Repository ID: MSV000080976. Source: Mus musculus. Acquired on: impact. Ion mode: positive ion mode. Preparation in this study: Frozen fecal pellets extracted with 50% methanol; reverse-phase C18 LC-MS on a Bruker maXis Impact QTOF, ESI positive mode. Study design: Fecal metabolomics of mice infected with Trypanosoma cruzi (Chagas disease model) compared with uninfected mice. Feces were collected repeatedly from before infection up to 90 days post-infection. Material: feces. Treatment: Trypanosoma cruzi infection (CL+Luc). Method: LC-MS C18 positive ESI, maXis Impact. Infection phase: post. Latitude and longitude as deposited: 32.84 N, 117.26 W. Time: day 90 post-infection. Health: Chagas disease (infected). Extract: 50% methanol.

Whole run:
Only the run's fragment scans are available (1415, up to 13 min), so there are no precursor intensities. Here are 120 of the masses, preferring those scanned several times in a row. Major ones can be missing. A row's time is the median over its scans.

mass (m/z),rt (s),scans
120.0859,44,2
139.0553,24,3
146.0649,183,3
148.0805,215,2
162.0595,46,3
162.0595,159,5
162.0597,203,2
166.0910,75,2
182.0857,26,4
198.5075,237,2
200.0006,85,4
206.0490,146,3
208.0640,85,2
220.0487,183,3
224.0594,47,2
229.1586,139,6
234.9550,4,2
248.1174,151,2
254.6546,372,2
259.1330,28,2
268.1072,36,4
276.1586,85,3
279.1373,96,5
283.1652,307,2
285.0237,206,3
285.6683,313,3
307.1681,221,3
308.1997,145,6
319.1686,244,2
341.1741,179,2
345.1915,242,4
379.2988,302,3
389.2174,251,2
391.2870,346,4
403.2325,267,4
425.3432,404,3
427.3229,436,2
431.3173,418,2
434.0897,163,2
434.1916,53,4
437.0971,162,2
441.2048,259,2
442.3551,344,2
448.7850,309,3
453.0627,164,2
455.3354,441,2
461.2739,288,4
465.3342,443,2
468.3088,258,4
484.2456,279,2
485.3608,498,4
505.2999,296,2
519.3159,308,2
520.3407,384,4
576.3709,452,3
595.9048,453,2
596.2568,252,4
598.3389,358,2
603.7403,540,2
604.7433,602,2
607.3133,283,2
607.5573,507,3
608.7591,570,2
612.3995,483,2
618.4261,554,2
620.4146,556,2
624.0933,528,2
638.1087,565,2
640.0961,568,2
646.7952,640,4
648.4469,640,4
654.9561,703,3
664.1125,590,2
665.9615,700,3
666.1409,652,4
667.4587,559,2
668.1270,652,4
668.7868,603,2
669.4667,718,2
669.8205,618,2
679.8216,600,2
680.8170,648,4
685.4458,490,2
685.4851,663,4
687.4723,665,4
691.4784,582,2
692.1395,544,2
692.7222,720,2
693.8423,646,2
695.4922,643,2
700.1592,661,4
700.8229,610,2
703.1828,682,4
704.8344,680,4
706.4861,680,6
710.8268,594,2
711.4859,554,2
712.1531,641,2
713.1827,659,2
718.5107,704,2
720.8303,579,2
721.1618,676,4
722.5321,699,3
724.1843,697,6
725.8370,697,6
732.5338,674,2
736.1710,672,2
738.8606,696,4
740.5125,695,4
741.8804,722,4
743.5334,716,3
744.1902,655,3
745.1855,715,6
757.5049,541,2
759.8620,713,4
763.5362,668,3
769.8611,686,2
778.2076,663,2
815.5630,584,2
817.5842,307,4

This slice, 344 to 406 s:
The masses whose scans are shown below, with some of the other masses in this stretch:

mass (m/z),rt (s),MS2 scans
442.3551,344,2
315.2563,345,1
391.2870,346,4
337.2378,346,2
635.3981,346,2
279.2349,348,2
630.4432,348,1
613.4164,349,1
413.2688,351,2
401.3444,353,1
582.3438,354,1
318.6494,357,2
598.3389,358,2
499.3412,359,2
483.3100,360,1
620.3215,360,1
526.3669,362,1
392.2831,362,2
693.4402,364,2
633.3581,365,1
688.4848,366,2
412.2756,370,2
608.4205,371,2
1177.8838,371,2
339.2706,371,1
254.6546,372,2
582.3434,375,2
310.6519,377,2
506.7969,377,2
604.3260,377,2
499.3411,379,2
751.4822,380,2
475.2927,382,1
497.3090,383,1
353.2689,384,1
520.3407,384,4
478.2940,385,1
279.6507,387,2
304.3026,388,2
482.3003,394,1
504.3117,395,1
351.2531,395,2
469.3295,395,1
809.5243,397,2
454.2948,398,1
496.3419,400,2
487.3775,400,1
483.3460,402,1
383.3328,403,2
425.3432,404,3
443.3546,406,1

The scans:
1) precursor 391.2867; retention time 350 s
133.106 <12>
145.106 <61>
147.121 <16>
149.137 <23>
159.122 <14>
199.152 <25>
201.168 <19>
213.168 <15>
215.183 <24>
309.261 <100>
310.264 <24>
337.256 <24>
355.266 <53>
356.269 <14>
The ion is C24H39O4+. A better scan would help confirm this.

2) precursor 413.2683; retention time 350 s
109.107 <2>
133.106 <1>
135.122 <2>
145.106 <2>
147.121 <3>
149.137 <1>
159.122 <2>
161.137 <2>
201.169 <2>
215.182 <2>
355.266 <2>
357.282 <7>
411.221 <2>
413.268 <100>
The ion is C24H38NaO4+. A better scan would help confirm this.

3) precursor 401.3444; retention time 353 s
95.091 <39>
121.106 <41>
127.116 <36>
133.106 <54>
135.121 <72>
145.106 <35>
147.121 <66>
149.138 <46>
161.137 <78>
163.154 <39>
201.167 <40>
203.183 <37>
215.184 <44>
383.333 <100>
The ion is C27H45O2+. Some main peaks are unassigned, so the spectrum may be mixed.

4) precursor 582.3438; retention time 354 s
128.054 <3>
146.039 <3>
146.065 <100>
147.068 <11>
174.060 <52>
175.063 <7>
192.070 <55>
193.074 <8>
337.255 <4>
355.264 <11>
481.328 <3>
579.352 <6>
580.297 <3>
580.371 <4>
The ion is C34H48NO7+. A better scan would help confirm this.

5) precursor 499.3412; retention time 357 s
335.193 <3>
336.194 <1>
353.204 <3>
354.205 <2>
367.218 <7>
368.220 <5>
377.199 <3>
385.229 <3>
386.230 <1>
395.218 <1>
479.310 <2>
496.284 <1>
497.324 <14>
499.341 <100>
Ion formula probably C29H48NaO5+. A better scan would help confirm this.

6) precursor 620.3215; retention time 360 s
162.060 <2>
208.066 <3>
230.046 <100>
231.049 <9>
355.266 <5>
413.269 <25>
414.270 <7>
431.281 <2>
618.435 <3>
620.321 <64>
Candidate ion formulas, none certain: C29H51NO11P+ 0.28.

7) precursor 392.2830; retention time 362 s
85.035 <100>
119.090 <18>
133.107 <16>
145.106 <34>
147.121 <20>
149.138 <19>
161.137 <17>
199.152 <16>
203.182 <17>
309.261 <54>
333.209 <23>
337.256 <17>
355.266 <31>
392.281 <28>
Ion formula probably C23H38NO4+. A better scan would help confirm this. Some main peaks are unassigned, so the spectrum may be mixed.

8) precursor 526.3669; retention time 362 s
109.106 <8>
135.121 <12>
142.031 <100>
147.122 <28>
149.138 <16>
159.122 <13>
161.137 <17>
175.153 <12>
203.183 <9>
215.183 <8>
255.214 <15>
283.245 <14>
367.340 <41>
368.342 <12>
C29H53NO5P+; most likely C29H52NO5P as [M+H]+. No structure assigned. Likely class: Steroids and steroid derivatives. A better scan would help confirm this.
Fragment ions: 367.340 C27H43+; 283.245 C21H31+; 255.214 C19H27+

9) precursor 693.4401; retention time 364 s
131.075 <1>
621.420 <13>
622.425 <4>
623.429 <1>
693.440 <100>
C33H66NaO13+; most likely C33H66O13 as [M+Na]+. No structure assigned. Another ion of the same compound would help confirm this.

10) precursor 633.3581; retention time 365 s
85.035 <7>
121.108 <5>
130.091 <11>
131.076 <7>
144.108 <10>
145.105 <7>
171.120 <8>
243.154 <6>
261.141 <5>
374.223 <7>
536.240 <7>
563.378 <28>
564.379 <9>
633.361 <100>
No confident match or formula.

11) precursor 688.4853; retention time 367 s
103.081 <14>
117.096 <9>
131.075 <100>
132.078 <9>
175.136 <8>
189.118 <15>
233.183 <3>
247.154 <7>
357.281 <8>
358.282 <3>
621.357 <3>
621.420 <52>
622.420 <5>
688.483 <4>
Appears at about the same time as scan 9, and the two masses fit one molecule, C33H66O13, as [M+Na]+ there and [M+NH4]+ here. The ion is then C33H70NO13+.
Fragment ions: 688.483 C33H70NO13+ precursor; 621.420 C32H61O11+; 357.281 C24H37O2+; 247.154 C12H23O5+

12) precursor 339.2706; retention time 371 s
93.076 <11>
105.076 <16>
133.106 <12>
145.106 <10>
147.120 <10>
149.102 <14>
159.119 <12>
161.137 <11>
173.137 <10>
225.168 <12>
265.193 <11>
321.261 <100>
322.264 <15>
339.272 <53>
Ion formula probably C24H35O+.

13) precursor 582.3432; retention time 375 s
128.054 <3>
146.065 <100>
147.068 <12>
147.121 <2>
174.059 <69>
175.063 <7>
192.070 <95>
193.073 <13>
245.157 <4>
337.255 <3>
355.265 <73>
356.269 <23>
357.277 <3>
The ion is C34H48NO7+. A better scan would help confirm this.

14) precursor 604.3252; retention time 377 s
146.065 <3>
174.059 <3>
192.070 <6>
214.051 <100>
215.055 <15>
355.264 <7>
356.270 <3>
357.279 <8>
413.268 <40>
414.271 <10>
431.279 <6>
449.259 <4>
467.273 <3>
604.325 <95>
Ion formula probably C34H47NNaO7+.
Fragment ions: 604.325 C34H47NNaO7+ precursor; 214.051 C12H8NO3+
Possible structures for C34H47NO7 [M+Na]+ (probability): CC(CCC(=O)O)C1CCC2C3C(O)CC4CC(OC(=O)CC5C(=O)Nc6ccccc65)CCC4(C)C3CC(O)C12C (in silico), p=23%; not listed, p=77%

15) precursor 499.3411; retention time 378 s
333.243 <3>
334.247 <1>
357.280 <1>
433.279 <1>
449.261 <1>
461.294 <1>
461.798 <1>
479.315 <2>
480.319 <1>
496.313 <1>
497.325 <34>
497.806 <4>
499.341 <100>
Ion formula probably C24H52O8P+. This spectrum alone may not be enough to confirm it.

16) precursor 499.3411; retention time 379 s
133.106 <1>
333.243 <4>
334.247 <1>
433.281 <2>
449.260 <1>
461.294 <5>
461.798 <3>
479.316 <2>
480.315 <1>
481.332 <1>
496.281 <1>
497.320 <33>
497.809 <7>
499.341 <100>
Ion formula probably C24H52O8P+. This spectrum alone may not be enough to confirm it.

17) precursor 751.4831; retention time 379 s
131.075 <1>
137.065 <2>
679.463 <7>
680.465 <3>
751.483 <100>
Ion formula probably C36H72NaO14+. Another ion of the same compound would help confirm this.

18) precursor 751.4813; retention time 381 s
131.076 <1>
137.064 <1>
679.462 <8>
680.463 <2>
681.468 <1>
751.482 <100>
Ion formula probably C36H72NaO14+. Another ion of the same compound would help confirm this.

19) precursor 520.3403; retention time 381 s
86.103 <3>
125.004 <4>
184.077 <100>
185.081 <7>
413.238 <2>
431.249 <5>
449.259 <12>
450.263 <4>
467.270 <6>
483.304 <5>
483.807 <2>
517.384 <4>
C26H51NO7P+; most likely C26H50NO7P as [M+H]+. No structure assigned. Likely class: Glycerophospholipids.
Fragment ions: 184.077 C12H10NO+

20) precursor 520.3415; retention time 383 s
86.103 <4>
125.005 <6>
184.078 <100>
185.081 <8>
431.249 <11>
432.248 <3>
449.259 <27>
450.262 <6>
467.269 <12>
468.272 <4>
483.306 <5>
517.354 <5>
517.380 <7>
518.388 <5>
C26H51NO7P+; most likely C26H50NO7P as [M+H]+. No structure assigned. Likely class: Glycerophospholipids. A better scan would help confirm this.
Fragment ions: 184.078 C12H10NO+

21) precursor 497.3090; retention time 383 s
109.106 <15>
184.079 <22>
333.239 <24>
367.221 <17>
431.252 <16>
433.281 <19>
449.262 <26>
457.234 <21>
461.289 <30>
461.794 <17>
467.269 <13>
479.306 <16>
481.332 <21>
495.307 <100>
Precursor loses 2 H2O to 461.289.

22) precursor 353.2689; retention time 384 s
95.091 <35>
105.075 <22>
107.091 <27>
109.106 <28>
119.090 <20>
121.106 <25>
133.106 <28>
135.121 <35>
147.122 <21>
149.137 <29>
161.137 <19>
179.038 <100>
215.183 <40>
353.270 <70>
Ion formula probably C21H37O4+. A better scan would help confirm this. Some main peaks are unassigned, so the spectrum may be mixed.

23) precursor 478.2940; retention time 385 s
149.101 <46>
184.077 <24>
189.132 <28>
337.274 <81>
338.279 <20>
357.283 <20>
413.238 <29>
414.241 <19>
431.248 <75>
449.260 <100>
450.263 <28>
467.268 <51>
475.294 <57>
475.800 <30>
The ion is C23H45NO7P+.

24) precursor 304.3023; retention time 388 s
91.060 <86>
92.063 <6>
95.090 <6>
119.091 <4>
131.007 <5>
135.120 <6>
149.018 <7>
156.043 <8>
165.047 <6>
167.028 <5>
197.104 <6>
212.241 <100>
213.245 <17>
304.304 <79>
Ion formula probably C21H38N+. A better scan would help confirm this. Some main peaks are unassigned, so the spectrum may be mixed.

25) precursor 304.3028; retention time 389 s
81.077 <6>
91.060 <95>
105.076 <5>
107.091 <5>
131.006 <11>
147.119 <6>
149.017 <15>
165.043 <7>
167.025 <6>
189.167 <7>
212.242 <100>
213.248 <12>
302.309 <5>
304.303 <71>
The ion is C21H38N+. A better scan would help confirm this. Some main peaks are unassigned, so the spectrum may be mixed.

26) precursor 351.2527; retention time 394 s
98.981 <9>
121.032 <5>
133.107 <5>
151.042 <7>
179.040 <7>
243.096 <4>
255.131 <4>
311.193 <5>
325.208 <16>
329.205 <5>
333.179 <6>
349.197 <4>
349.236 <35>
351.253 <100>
The ion is C19H36NaO4+. Another ion of the same compound would help confirm this.

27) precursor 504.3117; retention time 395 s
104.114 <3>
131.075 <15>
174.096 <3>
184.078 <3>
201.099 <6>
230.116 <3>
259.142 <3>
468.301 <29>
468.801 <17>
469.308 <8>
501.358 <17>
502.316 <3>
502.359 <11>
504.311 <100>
Ion formula probably C25H47NO7P+. May be an in-source fragment.

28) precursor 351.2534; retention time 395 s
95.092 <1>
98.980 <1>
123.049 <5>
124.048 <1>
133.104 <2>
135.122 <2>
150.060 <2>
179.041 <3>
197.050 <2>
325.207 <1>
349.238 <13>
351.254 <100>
Ion formula probably C19H36NaO4+. Another ion of the same compound would help confirm this.

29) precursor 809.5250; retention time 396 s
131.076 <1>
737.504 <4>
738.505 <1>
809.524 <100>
C39H78NaO15+; most likely C39H78O15 as [M+Na]+. No structure assigned. Another ion of the same compound would help confirm this.

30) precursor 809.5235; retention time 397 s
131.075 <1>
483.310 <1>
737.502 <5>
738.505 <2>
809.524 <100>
Ion formula probably C39H78NaO15+. Another ion of the same compound would help confirm this.

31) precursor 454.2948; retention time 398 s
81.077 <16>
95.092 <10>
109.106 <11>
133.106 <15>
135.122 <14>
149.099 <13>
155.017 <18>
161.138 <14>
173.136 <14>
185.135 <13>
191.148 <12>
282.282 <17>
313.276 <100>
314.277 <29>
LPE 16:0, C21H44NO7P, [M+H]+; lysophosphatidylethanolamine by its class-specific fragments.
Fragment ions: 313.276 C19H37O3+; 282.282 C18H36NO+; 185.135 C14H17+

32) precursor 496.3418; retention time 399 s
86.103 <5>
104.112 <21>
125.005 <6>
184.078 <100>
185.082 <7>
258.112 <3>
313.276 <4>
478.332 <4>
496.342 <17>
The ion is C24H51NO7P+. Likely class: Glycerophospholipids.
Fragment ions: 496.342 C24H51NO7P+ precursor; 478.332 C24H49NO6P+ (H2O lost); 184.078 C12H10NO+

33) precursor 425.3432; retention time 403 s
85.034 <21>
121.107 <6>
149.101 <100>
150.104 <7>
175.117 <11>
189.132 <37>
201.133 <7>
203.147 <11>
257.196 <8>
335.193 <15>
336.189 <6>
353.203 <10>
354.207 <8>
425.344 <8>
Ion formula probably C29H45O2+. Some main peaks are unassigned, so the spectrum may be mixed.

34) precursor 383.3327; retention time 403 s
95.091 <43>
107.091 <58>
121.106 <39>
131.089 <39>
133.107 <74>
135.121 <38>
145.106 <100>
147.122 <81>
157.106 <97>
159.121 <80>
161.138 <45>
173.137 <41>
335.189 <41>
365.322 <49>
The ion is C27H43O+. Some main peaks are unassigned, so the spectrum may be mixed.

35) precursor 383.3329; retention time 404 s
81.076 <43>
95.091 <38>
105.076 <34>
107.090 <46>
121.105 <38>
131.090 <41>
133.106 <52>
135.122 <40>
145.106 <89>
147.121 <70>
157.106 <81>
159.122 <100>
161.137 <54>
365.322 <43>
The ion is C27H43O+. Some main peaks are unassigned, so the spectrum may be mixed.

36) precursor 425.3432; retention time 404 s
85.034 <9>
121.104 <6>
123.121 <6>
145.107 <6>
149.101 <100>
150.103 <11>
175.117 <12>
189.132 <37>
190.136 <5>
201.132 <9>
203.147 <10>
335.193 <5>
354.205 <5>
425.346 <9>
Ion formula probably C29H45O2+. Some main peaks are unassigned, so the spectrum may be mixed.

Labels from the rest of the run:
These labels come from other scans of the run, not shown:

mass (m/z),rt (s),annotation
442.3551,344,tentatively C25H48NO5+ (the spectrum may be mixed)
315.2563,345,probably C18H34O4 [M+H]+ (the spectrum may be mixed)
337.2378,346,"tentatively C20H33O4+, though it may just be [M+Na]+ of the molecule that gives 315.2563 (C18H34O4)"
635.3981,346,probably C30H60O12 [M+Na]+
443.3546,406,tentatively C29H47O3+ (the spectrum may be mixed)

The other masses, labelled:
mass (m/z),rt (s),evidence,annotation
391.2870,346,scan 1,probably C24H39O4+
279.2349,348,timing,probably [M+H-2H2O]+ of the molecule that gives 315.2563 (C18H34O4)
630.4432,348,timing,probably [M+NH4]+ of the molecule that gives 635.3981 (C30H60O12)
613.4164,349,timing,probably [M+H]+ of the molecule that gives 635.3981 (C30H60O12)
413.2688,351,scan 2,probably C24H38NaO4+
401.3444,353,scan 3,probably C27H45O2+ (the spectrum may be mixed)
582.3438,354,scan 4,probably C34H48NO7+
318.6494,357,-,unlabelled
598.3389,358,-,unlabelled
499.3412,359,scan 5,tentatively C29H48NaO5+
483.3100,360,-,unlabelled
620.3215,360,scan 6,unlabelled
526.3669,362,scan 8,probably C29H52NO5P [M+H]+
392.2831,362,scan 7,tentatively C23H38NO4+ (the spectrum may be mixed)
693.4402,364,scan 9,probably C33H66O13 [M+Na]+
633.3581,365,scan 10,unlabelled
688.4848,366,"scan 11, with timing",probably [M+NH4]+ of the molecule that gives 693.4402 (C33H66O13)
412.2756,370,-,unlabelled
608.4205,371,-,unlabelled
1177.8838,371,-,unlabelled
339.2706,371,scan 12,tentatively C24H35O+
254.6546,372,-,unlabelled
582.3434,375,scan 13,probably C34H48NO7+
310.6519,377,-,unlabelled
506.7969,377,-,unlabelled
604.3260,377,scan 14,tentatively C34H47NNaO7+
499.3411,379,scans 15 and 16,tentatively C24H52O8P+
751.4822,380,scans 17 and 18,tentatively C36H72NaO14+
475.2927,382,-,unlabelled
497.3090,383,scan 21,unlabelled
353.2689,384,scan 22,tentatively C21H37O4+ (the spectrum may be mixed)
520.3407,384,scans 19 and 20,probably C26H50NO7P [M+H]+
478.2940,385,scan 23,probably C23H45NO7P+
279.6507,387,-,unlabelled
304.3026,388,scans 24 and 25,tentatively C21H38N+ (the spectrum may be mixed)
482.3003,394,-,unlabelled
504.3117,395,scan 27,tentatively C25H47NO7P+
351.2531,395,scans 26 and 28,probably C19H36NaO4+
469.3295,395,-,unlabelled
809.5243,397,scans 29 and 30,probably C39H78O15 [M+Na]+
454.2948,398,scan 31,"LPE 16:0, C21H44NO7P [M+H]+"
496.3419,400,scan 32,C24H51NO7P+
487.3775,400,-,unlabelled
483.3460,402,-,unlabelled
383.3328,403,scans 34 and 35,probably C27H43O+ (the spectrum may be mixed)
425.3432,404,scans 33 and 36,tentatively C29H45O2+ (the spectrum may be mixed)

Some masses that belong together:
- At 345 s, 2 masses probably come from one molecule, C18H34O4: 315.2563 [M+H]+ and 279.2349 [M+H-2H2O]+.
- At 346 s, 3 masses probably come from one molecule, C30H60O12: 635.3981 [M+Na]+, 613.4164 [M+H]+ and 630.4432 [M+NH4]+.
- At 364 s, 2 masses probably come from one molecule, C33H66O13: 693.4402 [M+Na]+ and 688.4848 [M+NH4]+.